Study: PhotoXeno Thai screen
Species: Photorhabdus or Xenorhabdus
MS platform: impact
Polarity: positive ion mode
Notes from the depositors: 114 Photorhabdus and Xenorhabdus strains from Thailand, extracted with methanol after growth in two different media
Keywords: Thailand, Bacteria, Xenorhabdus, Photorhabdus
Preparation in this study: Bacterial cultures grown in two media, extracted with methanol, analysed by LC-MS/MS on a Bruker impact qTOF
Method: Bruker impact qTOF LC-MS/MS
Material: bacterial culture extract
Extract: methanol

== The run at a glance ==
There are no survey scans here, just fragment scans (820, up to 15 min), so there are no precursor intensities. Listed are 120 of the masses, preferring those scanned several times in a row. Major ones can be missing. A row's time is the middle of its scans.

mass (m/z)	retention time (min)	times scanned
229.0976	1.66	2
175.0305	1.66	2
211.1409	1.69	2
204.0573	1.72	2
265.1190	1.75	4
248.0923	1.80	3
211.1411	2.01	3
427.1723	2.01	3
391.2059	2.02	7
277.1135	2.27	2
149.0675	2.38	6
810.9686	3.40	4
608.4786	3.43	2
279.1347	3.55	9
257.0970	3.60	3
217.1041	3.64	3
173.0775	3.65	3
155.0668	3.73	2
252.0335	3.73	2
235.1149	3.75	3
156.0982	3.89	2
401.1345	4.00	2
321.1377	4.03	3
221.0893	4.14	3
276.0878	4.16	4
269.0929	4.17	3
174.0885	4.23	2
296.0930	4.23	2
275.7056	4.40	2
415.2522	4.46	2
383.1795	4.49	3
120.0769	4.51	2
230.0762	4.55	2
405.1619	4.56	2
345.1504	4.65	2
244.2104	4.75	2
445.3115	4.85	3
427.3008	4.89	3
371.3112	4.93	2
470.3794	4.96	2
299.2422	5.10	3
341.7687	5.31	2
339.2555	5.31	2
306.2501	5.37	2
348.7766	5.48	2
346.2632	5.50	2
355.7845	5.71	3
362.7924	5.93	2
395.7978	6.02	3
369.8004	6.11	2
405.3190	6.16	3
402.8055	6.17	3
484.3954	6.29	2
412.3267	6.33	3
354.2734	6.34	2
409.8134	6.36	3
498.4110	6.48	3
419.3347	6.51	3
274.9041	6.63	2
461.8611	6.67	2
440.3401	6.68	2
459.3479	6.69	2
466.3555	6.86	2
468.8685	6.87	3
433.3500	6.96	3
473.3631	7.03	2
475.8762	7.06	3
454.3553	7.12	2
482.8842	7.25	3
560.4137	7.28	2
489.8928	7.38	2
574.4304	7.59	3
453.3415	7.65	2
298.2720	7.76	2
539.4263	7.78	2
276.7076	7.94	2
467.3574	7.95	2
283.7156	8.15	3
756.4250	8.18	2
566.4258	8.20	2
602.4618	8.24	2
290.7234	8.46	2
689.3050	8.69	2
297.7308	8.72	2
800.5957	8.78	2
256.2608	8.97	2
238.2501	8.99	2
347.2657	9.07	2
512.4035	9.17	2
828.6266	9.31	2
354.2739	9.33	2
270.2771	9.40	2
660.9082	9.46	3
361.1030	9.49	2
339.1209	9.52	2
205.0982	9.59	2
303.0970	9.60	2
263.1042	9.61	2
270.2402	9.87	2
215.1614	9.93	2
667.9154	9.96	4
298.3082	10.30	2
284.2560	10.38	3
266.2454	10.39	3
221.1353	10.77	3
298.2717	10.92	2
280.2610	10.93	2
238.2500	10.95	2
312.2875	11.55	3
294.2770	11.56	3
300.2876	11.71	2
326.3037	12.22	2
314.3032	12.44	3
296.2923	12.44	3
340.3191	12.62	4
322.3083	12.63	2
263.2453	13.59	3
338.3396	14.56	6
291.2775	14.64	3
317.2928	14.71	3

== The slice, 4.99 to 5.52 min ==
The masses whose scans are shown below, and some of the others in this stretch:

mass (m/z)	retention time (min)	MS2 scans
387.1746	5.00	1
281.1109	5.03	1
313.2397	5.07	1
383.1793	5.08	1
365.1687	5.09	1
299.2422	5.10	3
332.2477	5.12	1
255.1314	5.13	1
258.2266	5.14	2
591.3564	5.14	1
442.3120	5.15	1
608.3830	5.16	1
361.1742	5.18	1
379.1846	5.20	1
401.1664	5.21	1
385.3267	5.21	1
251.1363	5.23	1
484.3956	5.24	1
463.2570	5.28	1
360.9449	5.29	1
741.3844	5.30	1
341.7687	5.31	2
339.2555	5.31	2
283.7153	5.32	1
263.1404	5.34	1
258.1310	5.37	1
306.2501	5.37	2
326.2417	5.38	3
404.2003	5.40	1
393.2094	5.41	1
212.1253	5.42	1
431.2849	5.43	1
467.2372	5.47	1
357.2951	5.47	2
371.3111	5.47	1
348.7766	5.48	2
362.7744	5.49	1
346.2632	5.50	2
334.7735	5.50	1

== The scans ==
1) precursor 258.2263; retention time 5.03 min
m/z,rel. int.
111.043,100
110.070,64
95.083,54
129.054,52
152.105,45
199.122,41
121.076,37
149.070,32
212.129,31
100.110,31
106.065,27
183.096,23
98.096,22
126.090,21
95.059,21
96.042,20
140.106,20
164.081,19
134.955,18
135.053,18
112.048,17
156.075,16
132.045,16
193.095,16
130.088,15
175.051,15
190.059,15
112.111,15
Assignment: Low-mass fragments fit 112.111 C7H14N+, 100.110 C6H14N+, 98.096 C6H12N+.

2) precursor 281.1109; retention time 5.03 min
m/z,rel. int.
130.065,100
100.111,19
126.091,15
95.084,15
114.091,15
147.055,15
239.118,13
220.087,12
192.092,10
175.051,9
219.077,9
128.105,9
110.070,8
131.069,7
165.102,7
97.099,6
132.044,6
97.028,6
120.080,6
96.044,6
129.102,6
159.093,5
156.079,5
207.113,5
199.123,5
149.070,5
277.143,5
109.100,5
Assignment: Low-mass fragments fit 100.111 C6H14N+. Candidate ion formulas, none certain: C13H17N2O5+ 0.45.

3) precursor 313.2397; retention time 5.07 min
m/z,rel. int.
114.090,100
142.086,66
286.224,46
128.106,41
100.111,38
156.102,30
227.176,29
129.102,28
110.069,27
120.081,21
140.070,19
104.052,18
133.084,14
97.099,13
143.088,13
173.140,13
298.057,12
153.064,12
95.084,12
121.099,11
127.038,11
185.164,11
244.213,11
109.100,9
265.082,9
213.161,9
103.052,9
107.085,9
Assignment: Low-mass fragments fit 100.111 C6H14N+, 97.099 C7H13+.

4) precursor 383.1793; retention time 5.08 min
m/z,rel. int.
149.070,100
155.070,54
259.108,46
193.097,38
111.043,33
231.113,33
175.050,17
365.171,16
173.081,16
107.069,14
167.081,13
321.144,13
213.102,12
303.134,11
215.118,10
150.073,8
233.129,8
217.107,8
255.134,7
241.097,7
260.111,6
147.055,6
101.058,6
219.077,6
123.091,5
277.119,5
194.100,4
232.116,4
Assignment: Precursor loses H2O to 365.171. C18H27N2O7+; most likely C18H26N2O7 as [M+H]+. No structure assigned. A better scan would help confirm this. Confidence 0.85.

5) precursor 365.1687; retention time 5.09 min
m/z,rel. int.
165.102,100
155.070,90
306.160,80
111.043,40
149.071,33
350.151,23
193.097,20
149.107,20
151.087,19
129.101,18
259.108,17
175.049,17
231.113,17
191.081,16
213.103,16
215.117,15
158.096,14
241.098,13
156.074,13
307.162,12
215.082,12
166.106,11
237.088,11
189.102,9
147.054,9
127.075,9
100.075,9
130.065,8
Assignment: Elutes with scan 4, and together they fit one molecule, C18H26N2O7, as [M+H]+ there and [M+H-H2O]+ here. Without that clue: No confident match or formula.

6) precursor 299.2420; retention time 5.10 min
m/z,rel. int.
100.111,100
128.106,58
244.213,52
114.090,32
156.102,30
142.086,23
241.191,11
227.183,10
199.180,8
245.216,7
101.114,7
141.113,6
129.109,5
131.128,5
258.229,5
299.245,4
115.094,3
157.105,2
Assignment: Low-mass fragments fit 131.128 C5H15N4+, 100.111 C6H14N+. Candidate ion formulas, none certain: C15H31N4O2+ 0.18.

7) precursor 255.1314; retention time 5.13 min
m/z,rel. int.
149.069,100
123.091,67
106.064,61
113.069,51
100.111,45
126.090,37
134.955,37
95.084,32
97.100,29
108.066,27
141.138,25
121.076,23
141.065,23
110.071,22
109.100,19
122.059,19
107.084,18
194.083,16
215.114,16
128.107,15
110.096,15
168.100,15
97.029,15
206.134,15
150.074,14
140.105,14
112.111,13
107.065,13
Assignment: Precursor loses C5H7NO3 to 126.090, C5H8O4 to 123.091. Low-mass fragments fit 141.138 C8H17N2+, 112.111 C7H14N+, 100.111 C6H14N+, 97.100 C7H13+. Candidate ion formulas, none certain: C12H19N2O4+ 0.38.

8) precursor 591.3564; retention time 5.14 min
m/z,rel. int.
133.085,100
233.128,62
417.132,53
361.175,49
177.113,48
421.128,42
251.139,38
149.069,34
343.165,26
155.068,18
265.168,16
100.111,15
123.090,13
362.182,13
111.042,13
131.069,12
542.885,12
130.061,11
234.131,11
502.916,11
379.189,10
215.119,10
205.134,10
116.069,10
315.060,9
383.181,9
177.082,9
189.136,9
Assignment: Ion formula probably C26H55O14+. A better scan would help confirm this. Some main peaks are unassigned, so the spectrum may be mixed.

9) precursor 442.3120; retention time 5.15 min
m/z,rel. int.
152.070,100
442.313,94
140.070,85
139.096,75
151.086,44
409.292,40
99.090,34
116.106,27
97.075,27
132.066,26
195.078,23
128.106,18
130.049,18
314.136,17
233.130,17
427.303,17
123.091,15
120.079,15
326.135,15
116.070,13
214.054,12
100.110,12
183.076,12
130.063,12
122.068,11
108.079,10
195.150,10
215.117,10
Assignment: Low-mass fragments fit 116.070 C5H10NO2+, 100.110 C6H14N+, 99.090 C5H11N2+.

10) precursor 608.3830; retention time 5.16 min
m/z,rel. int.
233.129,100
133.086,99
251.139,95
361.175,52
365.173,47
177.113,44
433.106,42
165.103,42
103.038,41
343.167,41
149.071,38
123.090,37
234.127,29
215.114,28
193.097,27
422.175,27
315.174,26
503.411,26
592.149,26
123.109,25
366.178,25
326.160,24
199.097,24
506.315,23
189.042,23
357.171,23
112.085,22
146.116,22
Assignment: Ion formula probably C26H58NO14+. A better scan would help confirm this.

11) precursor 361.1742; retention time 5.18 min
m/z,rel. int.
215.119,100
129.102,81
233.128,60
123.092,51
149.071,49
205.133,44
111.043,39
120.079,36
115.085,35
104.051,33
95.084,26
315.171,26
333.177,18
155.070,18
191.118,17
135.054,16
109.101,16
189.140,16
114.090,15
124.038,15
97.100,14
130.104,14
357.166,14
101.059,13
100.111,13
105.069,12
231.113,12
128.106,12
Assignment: Assigned ions: 233.128 C13H17N2O2+, 215.119 C13H15N2O+, 129.102 C6H13N2O+, 123.092 C7H11N2+. Ion formula probably C19H25N2O5+. Confidence 0.60.

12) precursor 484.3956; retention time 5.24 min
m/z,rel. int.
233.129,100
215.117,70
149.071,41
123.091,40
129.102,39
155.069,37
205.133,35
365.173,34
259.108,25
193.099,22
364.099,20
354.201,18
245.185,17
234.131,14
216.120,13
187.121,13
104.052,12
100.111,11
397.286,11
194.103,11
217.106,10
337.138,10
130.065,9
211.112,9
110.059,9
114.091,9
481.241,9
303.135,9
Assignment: Low-mass fragments fit 100.111 C6H14N+.

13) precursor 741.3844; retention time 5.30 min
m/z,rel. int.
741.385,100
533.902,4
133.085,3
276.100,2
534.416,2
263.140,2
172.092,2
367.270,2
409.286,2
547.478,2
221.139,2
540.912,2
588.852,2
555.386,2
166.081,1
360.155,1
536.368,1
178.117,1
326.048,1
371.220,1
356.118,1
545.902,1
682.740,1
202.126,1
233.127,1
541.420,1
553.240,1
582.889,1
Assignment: Ion formula probably C36H53N8O9+. A better scan would help confirm this. Confidence 0.68.
Possible structures for C36H52N8O9 [M+H]+ (probability): 0.43 CCC(C)C(NC(=O)C1CCCN1C(=O)CNC(=O)C1CCCN1C(=O)C(N)Cc1ccccc1)C(=O)N1CCCC1C(=O)NC(CC(N)=O)C(=O)O | 0.57 not listed

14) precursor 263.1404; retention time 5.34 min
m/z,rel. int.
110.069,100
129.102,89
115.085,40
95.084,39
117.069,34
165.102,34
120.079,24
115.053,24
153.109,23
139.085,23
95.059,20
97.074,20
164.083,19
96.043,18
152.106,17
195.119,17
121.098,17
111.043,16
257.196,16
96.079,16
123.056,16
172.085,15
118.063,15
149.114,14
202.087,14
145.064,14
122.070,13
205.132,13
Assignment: Low-mass fragments fit 115.085 C5H11N2O+.

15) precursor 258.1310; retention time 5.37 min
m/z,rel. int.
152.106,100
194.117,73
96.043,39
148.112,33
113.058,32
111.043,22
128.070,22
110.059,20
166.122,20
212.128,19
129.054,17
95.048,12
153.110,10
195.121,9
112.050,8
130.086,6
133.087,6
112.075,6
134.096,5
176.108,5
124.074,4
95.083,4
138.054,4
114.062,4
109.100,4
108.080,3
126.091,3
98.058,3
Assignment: Precursor loses CH2O2 to 212.128, CH2O2 + H2O to 194.117. C12H20NO5+; most likely C12H19NO5 as [M+H]+. No structure assigned. Confidence 0.73.

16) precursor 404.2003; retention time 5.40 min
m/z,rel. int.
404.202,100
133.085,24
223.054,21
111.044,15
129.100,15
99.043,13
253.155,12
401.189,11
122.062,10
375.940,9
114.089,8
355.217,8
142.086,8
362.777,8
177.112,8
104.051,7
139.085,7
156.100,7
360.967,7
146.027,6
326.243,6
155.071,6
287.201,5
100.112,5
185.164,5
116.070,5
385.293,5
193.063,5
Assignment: Low-mass fragments fit 116.070 C5H10NO2+, 100.112 C6H14N+.

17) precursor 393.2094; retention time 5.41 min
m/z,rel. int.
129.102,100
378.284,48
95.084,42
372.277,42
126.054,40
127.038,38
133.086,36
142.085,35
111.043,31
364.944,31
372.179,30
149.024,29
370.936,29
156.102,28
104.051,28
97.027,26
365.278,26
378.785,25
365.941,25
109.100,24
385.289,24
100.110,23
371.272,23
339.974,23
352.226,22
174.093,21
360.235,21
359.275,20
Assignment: Low-mass fragments fit 100.110 C6H14N+.

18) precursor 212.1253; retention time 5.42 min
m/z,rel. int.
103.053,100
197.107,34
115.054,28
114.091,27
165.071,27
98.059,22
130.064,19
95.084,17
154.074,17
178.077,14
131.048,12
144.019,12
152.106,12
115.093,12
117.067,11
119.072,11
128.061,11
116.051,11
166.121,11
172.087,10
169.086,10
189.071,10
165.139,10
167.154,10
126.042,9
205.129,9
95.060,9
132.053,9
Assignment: Precursor loses CH2O2 to 166.121, C2H4O2 to 152.106. Ion formula probably C11H18NO3+. Possibly formed in the source. Confidence 0.61.

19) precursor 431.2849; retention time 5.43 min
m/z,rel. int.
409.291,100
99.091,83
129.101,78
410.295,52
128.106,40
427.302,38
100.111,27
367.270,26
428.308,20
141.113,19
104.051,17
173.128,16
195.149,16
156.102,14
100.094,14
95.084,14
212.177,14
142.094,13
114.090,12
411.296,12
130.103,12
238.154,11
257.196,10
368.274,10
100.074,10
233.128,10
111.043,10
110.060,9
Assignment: Precursor loses CH2O2 + H2O to 367.270. C20H39N4O6+; most likely C20H38N4O6 as [M+H]+. No structure assigned. A better scan would help confirm this. Confidence 0.91.
Possible structures for C20H38N4O6 [M+H]+ (probability): 0.07 CC(C)CC(NC(=O)C(NC(=O)C(NC(=O)C(N)C(C)O)C(C)C)C(C)C)C(=O)O (in silico) | 0.06 CCC(C)C(NC(=O)C(NC(=O)C(NC(=O)C(N)C(C)O)C(C)C)C(C)C)C(=O)O (in silico) | 0.87 not listed

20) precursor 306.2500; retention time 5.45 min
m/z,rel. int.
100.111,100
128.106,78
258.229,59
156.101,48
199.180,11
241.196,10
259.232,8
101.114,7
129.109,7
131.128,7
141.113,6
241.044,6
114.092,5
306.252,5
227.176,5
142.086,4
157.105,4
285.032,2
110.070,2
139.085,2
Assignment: Low-mass fragments fit 131.128 C5H15N4+, 100.111 C6H14N+.

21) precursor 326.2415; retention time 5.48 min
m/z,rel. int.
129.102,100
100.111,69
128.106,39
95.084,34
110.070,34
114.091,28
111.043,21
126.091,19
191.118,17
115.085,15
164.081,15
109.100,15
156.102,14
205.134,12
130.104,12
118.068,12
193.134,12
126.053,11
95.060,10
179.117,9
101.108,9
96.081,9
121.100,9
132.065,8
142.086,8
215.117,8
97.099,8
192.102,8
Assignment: Low-mass fragments fit 115.085 C5H11N2O+, 101.108 C5H13N2+, 100.111 C6H14N+, 97.099 C7H13+, 96.081 C6H10N+. Candidate ion formulas, none certain: C17H32N3O3+ 0.30.

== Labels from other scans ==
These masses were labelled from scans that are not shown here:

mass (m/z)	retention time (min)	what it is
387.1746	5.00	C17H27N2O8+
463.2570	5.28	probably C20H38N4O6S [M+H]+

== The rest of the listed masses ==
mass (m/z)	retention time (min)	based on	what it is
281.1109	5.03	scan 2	not assigned
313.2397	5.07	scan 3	not assigned
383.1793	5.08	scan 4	probably C18H26N2O7 [M+H]+
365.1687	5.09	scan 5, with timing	probably [M+H-H2O]+ of the molecule that gives 383.1793 (C18H26N2O7)
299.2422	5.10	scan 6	not assigned
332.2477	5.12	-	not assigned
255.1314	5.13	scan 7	not assigned
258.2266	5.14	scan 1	not assigned
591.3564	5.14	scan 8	tentatively C26H55O14+ (the spectrum may be mixed)
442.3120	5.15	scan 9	not assigned
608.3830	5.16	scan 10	tentatively C26H58NO14+
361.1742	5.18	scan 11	tentatively C19H25N2O5+
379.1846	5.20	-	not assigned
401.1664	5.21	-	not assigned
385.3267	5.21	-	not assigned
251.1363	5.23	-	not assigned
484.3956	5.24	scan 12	not assigned
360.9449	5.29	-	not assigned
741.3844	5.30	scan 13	tentatively C36H53N8O9+
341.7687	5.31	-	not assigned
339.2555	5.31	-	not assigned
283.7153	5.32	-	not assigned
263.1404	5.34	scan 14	not assigned
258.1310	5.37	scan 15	probably C12H19NO5 [M+H]+
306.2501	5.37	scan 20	not assigned
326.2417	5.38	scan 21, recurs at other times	not assigned (perhaps background, or a peak's tail)
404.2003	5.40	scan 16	not assigned
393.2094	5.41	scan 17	not assigned
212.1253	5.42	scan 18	tentatively C11H18NO3+
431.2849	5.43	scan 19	probably C20H38N4O6 [M+H]+
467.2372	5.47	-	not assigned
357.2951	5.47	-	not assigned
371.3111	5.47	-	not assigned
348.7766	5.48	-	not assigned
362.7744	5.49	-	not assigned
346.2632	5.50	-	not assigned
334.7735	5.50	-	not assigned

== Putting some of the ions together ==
- At 5.08 min, 2 masses probably come from one molecule, C18H26N2O7: 383.1793 [M+H]+ and 365.1687 [M+H-H2O]+.